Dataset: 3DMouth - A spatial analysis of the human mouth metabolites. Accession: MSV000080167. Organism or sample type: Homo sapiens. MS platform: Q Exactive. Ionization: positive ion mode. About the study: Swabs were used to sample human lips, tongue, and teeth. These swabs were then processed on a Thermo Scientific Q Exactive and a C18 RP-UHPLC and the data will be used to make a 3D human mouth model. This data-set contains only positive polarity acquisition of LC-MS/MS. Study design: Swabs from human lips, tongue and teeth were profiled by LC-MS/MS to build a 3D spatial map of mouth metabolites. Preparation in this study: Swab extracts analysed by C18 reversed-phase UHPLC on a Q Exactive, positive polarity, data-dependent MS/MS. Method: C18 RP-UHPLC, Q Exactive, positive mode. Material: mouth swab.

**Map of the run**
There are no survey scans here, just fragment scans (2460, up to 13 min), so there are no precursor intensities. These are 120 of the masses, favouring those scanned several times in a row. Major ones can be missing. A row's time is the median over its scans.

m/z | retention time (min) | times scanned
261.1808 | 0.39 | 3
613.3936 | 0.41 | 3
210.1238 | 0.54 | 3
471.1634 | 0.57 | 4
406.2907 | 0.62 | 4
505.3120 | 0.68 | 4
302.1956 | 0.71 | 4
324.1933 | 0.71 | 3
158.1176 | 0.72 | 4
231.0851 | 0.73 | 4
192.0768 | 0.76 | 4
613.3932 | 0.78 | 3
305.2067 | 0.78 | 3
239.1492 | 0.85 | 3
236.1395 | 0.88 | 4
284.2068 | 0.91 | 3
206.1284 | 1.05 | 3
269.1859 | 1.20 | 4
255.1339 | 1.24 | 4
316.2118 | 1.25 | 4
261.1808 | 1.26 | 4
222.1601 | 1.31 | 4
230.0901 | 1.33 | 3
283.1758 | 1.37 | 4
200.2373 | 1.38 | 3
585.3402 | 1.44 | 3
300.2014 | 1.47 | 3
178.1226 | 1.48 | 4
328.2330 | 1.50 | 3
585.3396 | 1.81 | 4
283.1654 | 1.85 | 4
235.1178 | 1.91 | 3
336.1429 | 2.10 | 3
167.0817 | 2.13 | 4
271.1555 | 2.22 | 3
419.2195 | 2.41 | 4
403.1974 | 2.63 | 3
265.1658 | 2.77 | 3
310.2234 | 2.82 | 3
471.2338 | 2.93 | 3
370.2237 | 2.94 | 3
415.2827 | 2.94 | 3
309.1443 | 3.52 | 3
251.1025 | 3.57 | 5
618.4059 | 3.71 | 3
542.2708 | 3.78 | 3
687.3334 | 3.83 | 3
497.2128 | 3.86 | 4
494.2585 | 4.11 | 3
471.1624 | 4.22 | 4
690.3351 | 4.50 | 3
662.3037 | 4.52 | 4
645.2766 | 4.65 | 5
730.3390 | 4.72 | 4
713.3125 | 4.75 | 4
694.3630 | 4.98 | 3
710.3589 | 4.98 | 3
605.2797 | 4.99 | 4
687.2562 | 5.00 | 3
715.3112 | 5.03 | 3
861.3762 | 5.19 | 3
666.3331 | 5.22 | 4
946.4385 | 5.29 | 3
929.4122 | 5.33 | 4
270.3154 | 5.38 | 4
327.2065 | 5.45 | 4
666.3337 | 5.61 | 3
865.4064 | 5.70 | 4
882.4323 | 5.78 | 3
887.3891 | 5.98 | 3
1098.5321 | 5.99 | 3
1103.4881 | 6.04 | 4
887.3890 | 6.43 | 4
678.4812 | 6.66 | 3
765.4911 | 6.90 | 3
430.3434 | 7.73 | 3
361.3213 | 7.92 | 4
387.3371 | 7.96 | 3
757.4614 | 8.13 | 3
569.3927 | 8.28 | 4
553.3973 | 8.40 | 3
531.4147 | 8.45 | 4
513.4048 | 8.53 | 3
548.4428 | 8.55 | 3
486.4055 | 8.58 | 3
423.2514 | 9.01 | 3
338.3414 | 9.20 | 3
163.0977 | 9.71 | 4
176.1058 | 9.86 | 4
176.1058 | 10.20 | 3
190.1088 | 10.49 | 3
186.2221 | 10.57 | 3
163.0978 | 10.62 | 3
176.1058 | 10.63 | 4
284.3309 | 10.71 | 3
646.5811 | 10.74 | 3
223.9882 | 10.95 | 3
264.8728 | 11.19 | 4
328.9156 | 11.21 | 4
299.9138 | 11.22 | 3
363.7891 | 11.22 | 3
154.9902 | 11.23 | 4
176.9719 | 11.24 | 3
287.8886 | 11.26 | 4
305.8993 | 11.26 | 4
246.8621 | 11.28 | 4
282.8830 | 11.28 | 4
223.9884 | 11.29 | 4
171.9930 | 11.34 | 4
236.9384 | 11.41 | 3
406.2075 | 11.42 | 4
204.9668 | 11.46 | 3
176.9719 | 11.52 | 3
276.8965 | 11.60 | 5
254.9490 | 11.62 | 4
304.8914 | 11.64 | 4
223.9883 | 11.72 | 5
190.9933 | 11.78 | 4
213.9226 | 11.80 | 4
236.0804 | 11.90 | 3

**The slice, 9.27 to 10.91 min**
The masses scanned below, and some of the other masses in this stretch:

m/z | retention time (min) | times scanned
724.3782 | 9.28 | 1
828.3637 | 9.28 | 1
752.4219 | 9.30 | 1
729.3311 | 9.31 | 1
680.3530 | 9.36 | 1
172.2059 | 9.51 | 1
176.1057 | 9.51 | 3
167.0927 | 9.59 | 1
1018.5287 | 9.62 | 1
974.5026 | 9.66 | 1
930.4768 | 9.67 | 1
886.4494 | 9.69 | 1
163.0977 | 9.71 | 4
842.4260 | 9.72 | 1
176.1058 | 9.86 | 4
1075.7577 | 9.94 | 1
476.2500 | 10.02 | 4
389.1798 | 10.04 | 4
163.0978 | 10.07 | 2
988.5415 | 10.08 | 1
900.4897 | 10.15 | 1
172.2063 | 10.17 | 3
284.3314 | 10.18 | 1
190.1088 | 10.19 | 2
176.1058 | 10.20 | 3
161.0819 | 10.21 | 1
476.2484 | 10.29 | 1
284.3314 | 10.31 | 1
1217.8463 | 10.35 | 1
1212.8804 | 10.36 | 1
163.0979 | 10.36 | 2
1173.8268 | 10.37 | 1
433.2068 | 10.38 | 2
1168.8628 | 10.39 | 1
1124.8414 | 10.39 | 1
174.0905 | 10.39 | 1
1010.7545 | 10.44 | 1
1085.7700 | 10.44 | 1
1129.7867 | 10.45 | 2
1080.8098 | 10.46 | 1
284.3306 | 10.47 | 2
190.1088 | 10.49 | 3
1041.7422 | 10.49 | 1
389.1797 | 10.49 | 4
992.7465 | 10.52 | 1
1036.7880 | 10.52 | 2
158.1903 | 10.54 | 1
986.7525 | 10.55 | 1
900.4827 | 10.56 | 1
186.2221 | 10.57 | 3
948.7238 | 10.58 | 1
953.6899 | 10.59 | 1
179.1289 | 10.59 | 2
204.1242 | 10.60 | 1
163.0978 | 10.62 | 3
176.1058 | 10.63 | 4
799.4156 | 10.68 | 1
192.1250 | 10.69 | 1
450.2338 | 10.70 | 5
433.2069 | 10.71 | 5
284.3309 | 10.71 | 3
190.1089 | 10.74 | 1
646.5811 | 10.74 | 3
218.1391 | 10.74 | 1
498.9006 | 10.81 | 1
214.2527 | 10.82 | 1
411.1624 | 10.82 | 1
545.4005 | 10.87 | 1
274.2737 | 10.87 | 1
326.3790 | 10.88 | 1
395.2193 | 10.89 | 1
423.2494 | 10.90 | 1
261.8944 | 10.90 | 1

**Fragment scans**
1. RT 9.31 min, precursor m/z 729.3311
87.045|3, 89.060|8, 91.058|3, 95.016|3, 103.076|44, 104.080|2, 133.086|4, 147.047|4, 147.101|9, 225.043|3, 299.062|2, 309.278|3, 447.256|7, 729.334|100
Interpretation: Fragments with one fitting formula: 89.060 C4H9O2+, 87.045 C4H7O2+. Commonly read as 89.060 (polyethylene glycol unit), though other structures fit.

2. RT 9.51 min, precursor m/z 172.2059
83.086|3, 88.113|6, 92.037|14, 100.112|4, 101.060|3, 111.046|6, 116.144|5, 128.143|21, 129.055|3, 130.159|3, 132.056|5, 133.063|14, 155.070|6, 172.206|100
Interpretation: Tentative composition C11H26N+. A better scan would help confirm this.

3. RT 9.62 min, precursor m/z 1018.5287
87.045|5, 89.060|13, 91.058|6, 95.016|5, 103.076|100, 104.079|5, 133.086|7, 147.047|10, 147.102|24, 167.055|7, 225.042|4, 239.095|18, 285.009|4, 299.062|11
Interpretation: Fragments with one fitting formula: 89.060 C4H9O2+, 87.045 C4H7O2+.

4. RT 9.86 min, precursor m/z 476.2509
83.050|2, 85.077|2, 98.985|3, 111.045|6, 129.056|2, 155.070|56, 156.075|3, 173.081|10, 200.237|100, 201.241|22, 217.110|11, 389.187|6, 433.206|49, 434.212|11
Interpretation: Tentative formulas, best first: C22H38NO10+ 0.28.

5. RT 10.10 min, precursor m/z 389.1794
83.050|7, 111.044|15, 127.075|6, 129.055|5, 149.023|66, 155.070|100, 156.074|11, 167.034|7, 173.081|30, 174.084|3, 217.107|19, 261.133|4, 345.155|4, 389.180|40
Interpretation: [M+H]+ of C18H28O9; best candidate, uncertain: 1,4,7,14,17-pentaoxacyclotricosane-8,13,18,23-tetrone, O=C1CCCCC(=O)OCCOC(=O)CCCCC(=O)OCCOCCO1.
Fragment ions: 83.050 = C5H7O+ | 111.044 = C6H7O2+ | 127.075 = C7H11O2+ | 129.055 = C6H9O3+ | 149.023 = C8H5O3+ | 167.034 = C8H7O4+ | 217.107 = C10H17O5+ | 261.133 = C12H21O6+ | 389.180 = C18H29O9+ precursor
Chance of each structure for C18H28O9 [M+H]+: 1,4,7,14,17-pentaoxacyclotricosane-8,13,18,23-tetrone, O=C1CCCCC(=O)OCCOC(=O)CCCCC(=O)OCCOCCO1: 65% | not listed: 35%

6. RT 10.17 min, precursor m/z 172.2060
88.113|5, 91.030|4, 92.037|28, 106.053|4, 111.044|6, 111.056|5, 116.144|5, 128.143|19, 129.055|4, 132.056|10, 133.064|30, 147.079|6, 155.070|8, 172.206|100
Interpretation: Tentative composition C11H26N+. This spectrum alone may not be enough to confirm it.

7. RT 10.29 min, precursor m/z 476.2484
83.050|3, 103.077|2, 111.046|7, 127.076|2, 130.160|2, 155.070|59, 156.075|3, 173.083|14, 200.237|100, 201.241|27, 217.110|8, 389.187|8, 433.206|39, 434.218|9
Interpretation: Fragments with one fitting formula: 111.046 C6H7O2+. Tentative formulas, best first: C22H38NO10+ 0.19.

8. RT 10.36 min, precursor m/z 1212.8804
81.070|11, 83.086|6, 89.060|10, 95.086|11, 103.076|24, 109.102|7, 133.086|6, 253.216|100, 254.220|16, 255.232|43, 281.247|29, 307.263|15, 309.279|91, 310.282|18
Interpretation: Fragments with one fitting formula: 109.102 C8H13+, 95.086 C7H11+, 89.060 C4H9O2+, 83.086 C6H11+, 81.070 C6H9+.

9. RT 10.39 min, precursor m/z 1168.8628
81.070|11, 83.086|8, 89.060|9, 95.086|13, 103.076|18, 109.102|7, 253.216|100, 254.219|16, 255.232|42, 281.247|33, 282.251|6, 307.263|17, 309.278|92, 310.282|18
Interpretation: Fragments with one fitting formula: 95.086 C7H11+, 89.060 C4H9O2+, 83.086 C6H11+, 81.070 C6H9+.

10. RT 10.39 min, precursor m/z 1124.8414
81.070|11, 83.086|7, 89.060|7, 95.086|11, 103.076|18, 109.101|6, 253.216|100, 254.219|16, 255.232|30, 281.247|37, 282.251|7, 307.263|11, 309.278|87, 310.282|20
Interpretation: Fragments with one fitting formula: 95.086 C7H11+, 89.060 C4H9O2+, 83.086 C6H11+, 81.070 C6H9+.

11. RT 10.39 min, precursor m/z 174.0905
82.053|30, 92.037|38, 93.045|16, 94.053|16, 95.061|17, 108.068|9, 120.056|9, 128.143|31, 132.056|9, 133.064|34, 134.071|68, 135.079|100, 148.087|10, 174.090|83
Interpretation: Unknown.

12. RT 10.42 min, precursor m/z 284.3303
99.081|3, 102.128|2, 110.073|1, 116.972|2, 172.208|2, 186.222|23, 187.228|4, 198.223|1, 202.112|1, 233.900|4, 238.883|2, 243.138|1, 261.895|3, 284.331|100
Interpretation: Tentative composition C19H42N+. A better scan would help confirm this.
Fragment ions: 102.128 = C6H16N+ | 186.222 = C12H28N+ (C7H14 lost) | 284.331 = C19H42N+ precursor

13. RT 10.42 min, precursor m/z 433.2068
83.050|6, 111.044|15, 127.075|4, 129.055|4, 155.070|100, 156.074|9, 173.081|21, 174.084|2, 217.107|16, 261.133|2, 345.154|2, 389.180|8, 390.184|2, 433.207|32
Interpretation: [M+H]+ of C20H32O10; best candidate, uncertain: 1,4,7,14,17,20-hexaoxacyclohexacosane-8,13,21,26-tetrone, O=C1CCCCC(=O)OCCOCCOC(=O)CCCCC(=O)OCCOCCO1. Class: Carboxylic acids and derivatives.
Fragment ions: 83.050 = C5H7O+ | 111.044 = C6H7O2+ | 127.075 = C7H11O2+ | 129.055 = C6H9O3+ | 217.107 = C10H17O5+ | 389.180 = C18H29O9+ (C2H4O lost) | 433.207 = C20H33O10+ precursor
Chance of each structure for C20H32O10 [M+H]+: 1,4,7,14,17,20-hexaoxacyclohexacosane-8,13,21,26-tetrone, O=C1CCCCC(=O)OCCOCCOC(=O)CCCCC(=O)OCCOCCO1: 67% | not listed: 33%

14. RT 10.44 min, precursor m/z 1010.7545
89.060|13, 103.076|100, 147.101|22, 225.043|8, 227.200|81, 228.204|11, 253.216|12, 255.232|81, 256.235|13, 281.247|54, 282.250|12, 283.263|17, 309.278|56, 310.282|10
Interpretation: Fragments with one fitting formula: 89.060 C4H9O2+.

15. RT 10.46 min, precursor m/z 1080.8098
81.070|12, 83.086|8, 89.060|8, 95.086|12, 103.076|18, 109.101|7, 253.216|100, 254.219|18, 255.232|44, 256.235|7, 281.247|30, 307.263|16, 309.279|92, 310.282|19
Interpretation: Fragments with one fitting formula: 95.086 C7H11+, 89.060 C4H9O2+, 83.086 C6H11+, 81.070 C6H9+.

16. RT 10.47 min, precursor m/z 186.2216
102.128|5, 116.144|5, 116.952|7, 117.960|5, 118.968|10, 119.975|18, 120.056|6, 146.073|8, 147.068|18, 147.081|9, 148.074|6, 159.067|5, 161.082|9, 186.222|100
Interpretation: Tentative composition C12H28N+. Possibly formed in the source.

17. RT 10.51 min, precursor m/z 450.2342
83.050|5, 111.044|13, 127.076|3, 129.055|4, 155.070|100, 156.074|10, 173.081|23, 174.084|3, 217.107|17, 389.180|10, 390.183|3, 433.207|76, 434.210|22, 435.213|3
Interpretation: [M+NH4]+ of C20H32O10, probably 1,4,7,14,17,20-hexaoxacyclohexacosane-8,13,21,26-tetrone, O=C1CCCCC(=O)OCCOCCOC(=O)CCCCC(=O)OCCOCCO1. Class: Carboxylic acids and derivatives.
Fragment ions: 83.050 = C5H7O+ | 111.044 = C6H7O2+ | 217.107 = C10H17O5+ | 389.180 = C18H29O9+ (C2H7NO lost) | 433.207 = C20H33O10+ (NH3 lost)
Chance of each structure for C20H32O10 [M+NH4]+: 1,4,7,14,17,20-hexaoxacyclohexacosane-8,13,21,26-tetrone, O=C1CCCCC(=O)OCCOCCOC(=O)CCCCC(=O)OCCOCCO1: 74% | not listed: 26%

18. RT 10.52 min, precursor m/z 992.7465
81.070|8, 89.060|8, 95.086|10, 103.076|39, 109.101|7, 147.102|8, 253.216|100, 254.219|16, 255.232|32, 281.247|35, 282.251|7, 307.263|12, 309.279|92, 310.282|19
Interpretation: Fragments with one fitting formula: 95.086 C7H11+, 89.060 C4H9O2+, 81.070 C6H9+.

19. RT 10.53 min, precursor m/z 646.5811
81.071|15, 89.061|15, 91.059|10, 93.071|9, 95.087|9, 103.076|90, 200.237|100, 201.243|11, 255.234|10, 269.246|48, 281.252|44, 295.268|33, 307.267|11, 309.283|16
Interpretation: Tentative composition C41H76NO4+. A better scan would help confirm this.
Fragment ions: 81.071 = C6H9+ | 93.071 = C7H9+ | 95.087 = C7H11+ | 103.076 = C5H11O2+ | 200.237 = C13H30N+ | 255.234 = C16H31O2+ | 269.246 = C17H33O2+ | 307.267 = C20H35O2+ | 309.283 = C20H37O2+

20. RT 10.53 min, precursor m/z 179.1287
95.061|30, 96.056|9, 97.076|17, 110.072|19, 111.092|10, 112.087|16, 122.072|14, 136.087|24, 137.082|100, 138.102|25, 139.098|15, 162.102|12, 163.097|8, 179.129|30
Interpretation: Composition C9H15N4+; not identified further. A better scan would help confirm this.
Fragment ions: 95.061 = C5H7N2+ (C4H8N2 lost) | 96.056 = C4H6N3+ (C5H9N lost) | 97.076 = C5H9N2+ (C4H6N2 lost) | 110.072 = C5H8N3+ (C4H7N lost) | 111.092 = C6H11N2+ (C3H4N2 lost) | 112.087 = C5H10N3+ (C4H5N lost) | 122.072 = C6H8N3+ (C3H7N lost) | 136.087 = C7H10N3+ (C2H5N lost) | 137.082 = C6H9N4+ (C3H6 lost) | 138.102 = C7H12N3+ (C2H3N lost) | 139.098 = C6H11N4+ (C3H4 lost) | 162.102 = C9H12N3+ (NH3 lost) | 163.097 = C8H11N4+ (CH4 lost) | 179.129 = C9H15N4+ precursor

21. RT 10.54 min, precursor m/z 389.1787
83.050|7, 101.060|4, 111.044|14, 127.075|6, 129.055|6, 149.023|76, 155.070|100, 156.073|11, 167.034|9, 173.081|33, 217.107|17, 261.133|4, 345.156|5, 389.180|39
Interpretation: [M+H]+ of C18H28O9; best candidate, uncertain: 1,4,7,14,17-pentaoxacyclotricosane-8,13,18,23-tetrone, O=C1CCCCC(=O)OCCOC(=O)CCCCC(=O)OCCOCCO1.
Fragment ions: 83.050 = C5H7O+ | 101.060 = C5H9O2+ | 111.044 = C6H7O2+ | 127.075 = C7H11O2+ | 129.055 = C6H9O3+ | 149.023 = C8H5O3+ | 167.034 = C8H7O4+ | 217.107 = C10H17O5+ | 345.156 = C16H25O8+ (C2H4O lost) | 389.180 = C18H29O9+ precursor
Chance of each structure for C18H28O9 [M+H]+: 1,4,7,14,17-pentaoxacyclotricosane-8,13,18,23-tetrone, O=C1CCCCC(=O)OCCOC(=O)CCCCC(=O)OCCOCCO1: 65% | not listed: 35%

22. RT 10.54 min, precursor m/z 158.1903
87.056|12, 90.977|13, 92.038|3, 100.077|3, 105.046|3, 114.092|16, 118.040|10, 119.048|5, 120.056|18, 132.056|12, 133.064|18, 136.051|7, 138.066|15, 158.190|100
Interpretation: Unassigned.

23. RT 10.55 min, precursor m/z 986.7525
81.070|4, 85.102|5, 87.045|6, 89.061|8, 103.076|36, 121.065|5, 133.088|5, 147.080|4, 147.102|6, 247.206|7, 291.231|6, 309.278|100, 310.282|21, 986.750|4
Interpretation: Tentative composition C55H104NO13+.
Fragment ions: 85.102 = C6H13+ | 87.045 = C4H7O2+ | 103.076 = C5H11O2+ | 121.065 = C8H9O+ | 147.102 = C7H15O3+ | 247.206 = C17H27O+ | 291.231 = C19H31O2+ | 309.278 = C20H37O2+ | 986.750 = C55H104NO13+ precursor
Chance of each structure for C55H100O13 [M+NH4]+: CCCCCCCCC=CCCCCCCCC(=O)OCCOCCOCCOCCOCCOCCOCCOCCOCCOCCOCCOc1ccc(CCCCCCCCC)cc1 (in silico): 17% | not listed: 83%

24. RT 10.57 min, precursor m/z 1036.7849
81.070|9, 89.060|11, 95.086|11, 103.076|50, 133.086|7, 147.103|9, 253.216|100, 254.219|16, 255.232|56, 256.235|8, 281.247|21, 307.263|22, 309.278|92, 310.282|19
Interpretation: Fragments with one fitting formula: 95.086 C7H11+, 89.060 C4H9O2+, 81.070 C6H9+.

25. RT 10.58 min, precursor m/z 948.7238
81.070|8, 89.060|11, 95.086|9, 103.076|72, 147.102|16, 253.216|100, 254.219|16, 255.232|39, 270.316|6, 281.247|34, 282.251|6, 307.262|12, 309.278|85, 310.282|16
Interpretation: Fragments with one fitting formula: 95.086 C7H11+, 89.060 C4H9O2+, 81.070 C6H9+.

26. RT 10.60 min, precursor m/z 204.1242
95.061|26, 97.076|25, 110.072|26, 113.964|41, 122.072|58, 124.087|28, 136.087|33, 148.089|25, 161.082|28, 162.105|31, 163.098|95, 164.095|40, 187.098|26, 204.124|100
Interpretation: Tentative composition C10H14N5+.
Fragment ions: 95.061 = C5H7N2+ | 97.076 = C5H9N2+ | 110.072 = C5H8N3+ (C5H6N2 lost) | 122.072 = C6H8N3+ (C4H6N2 lost) | 124.087 = C6H10N3+ (C4H4N2 lost) | 136.087 = C7H10N3+ (C3H4N2 lost) | 148.089 = C8H10N3+ (C2H4N2 lost) | 161.082 = C8H9N4+ (C2H5N lost) | 163.098 = C8H11N4+ (C2H3N lost) | 164.095 = C7H10N5+ (C3H4 lost) | 187.098 = C10H11N4+ (NH3 lost) | 204.124 = C10H14N5+ precursor

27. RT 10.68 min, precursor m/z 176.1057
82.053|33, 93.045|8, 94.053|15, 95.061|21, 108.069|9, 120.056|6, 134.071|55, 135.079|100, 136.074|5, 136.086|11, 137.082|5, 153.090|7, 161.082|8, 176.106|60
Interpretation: Tentative composition C11H14NO+. A better scan would help confirm this.

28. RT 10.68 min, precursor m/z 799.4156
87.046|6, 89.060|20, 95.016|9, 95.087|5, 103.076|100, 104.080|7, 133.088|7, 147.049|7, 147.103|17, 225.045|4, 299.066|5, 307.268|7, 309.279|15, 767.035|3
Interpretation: Fragments with one fitting formula: 95.087 C7H11+, 89.060 C4H9O2+, 87.046 C4H7O2+. Commonly read as 89.060 (polyethylene glycol unit), though other structures fit.

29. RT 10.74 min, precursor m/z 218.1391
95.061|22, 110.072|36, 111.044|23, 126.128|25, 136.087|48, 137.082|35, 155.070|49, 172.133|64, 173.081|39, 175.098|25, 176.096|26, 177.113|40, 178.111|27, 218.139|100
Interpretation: Tentative composition C10H20NO4+.
Fragment ions: 111.044 = C6H7O2+ | 126.128 = C8H16N+ (C2H4O4 lost) | 137.082 = C5H13O4+ (C5H7N lost) | 172.133 = C9H18NO2+ (CH2O2 lost) | 175.098 = C8H15O4+ (C2H5N lost) | 177.113 = C8H17O4+ (C2H3N lost) | 218.139 = C10H20NO4+ precursor

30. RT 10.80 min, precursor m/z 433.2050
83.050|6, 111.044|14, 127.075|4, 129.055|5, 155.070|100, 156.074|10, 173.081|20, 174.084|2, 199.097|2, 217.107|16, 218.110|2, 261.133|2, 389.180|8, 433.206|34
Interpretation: [M+H]+ of C20H32O10; best candidate, uncertain: 1,4,7,14,17,20-hexaoxacyclohexacosane-8,13,21,26-tetrone, O=C1CCCCC(=O)OCCOCCOC(=O)CCCCC(=O)OCCOCCO1. Class: Carboxylic acids and derivatives.
Fragment ions: 83.050 = C5H7O+ | 111.044 = C6H7O2+ | 129.055 = C6H9O3+ | 217.107 = C10H17O5+ | 389.180 = C18H29O9+ (C2H4O lost) | 433.206 = C20H33O10+ precursor
Chance of each structure for C20H32O10 [M+H]+: 1,4,7,14,17,20-hexaoxacyclohexacosane-8,13,21,26-tetrone, O=C1CCCCC(=O)OCCOCCOC(=O)CCCCC(=O)OCCOCCO1: 67% | not listed: 33%

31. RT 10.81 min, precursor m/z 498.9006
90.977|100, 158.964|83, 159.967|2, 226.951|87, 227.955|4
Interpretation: Reads as salt cluster ion.

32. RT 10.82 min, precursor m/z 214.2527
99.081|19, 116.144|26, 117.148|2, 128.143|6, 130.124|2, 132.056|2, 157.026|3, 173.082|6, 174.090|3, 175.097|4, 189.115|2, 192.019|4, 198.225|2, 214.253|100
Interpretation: Tentative composition C14H32N+. A better scan would help confirm this.

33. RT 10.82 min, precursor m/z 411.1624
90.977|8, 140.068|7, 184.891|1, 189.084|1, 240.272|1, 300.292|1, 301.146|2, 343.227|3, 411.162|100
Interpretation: Tentative composition C18H28NaO9+. This ion alone may not settle the call.

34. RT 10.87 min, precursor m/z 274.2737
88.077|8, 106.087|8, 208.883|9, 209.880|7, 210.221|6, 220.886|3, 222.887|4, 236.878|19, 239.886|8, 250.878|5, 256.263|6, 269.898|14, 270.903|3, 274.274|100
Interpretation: Composition C16H36NO2+; not identified further. A better scan would help confirm this.

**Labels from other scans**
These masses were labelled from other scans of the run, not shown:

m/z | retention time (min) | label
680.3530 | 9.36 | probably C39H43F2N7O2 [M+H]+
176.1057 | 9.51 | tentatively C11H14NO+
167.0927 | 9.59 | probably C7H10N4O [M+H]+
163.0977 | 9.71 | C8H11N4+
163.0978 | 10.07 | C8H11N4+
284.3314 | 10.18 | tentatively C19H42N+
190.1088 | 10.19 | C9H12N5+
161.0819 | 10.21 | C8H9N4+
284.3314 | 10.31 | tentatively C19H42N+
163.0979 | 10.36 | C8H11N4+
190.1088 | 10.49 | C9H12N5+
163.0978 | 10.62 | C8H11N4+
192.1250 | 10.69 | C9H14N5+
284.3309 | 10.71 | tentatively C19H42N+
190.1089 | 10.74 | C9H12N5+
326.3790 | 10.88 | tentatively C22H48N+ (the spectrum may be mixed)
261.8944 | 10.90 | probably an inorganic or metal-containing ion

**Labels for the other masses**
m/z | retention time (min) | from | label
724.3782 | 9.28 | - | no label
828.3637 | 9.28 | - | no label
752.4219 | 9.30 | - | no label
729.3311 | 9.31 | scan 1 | no label
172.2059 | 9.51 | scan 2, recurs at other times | tentatively C11H26N+ (perhaps background, or a peak's tail)
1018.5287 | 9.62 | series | likely an ethoxylated polymer, in a series 44.026 Da apart in neutral mass
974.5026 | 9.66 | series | likely an ethoxylated polymer, in a series 44.026 Da apart in neutral mass
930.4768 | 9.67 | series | likely an ethoxylated polymer, in a series 44.026 Da apart in neutral mass
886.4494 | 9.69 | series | likely an ethoxylated polymer, in a series 44.026 Da apart in neutral mass
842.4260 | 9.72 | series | likely an ethoxylated polymer, in a series 44.026 Da apart in neutral mass
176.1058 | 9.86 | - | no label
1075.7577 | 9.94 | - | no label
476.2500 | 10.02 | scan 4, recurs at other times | no label (perhaps background, or a peak's tail)
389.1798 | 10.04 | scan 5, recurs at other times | tentatively 1,4,7,14,17-pentaoxacyclotricosane-8,13,18,23-tetrone, C18H28O9 [M+H]+, usually a lab contaminant (perhaps background, or a peak's tail)
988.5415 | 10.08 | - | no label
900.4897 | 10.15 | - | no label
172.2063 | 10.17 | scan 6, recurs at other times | tentatively C11H26N+ (perhaps background, or a peak's tail)
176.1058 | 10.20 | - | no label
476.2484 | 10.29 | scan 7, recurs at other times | no label (perhaps background, or a peak's tail)
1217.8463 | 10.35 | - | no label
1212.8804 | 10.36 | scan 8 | no label
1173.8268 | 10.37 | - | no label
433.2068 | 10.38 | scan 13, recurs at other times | tentatively 1,4,7,14,17,20-hexaoxacyclohexacosane-8,13,21,26-tetrone, C20H32O10 [M+H]+, usually a lab contaminant (perhaps background, or a peak's tail)
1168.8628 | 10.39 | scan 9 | no label
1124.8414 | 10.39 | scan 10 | no label
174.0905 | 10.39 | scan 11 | no label
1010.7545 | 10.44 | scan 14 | no label
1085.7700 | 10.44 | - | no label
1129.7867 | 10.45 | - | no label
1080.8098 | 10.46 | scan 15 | no label
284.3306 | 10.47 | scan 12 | tentatively C19H42N+
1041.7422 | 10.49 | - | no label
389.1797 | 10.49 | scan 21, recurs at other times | tentatively 1,4,7,14,17-pentaoxacyclotricosane-8,13,18,23-tetrone, C18H28O9 [M+H]+, usually a lab contaminant (perhaps background, or a peak's tail)
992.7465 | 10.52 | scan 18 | no label
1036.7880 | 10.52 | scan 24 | no label
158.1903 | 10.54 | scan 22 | no label
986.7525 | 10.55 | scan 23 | tentatively C55H104NO13+
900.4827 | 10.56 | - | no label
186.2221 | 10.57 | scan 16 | tentatively C12H28N+
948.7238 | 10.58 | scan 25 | no label
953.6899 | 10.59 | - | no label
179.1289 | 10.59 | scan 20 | probably C9H15N4+
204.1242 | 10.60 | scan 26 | tentatively C10H14N5+
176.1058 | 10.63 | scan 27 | tentatively C11H14NO+
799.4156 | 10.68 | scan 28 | no label
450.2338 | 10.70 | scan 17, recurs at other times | likely 1,4,7,14,17,20-hexaoxacyclohexacosane-8,13,21,26-tetrone, C20H32O10 [M+NH4]+, usually a lab contaminant (perhaps background, or a peak's tail)
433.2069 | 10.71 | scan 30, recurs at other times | tentatively 1,4,7,14,17,20-hexaoxacyclohexacosane-8,13,21,26-tetrone, C20H32O10 [M+H]+, usually a lab contaminant (perhaps background, or a peak's tail)
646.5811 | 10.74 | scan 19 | tentatively C41H76NO4+
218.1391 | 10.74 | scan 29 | tentatively C10H20NO4+
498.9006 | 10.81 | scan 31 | probably a salt cluster ion
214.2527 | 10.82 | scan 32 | tentatively C14H32N+
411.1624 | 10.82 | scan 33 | tentatively C18H28NaO9+
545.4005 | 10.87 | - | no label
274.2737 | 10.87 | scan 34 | probably C16H36NO2+
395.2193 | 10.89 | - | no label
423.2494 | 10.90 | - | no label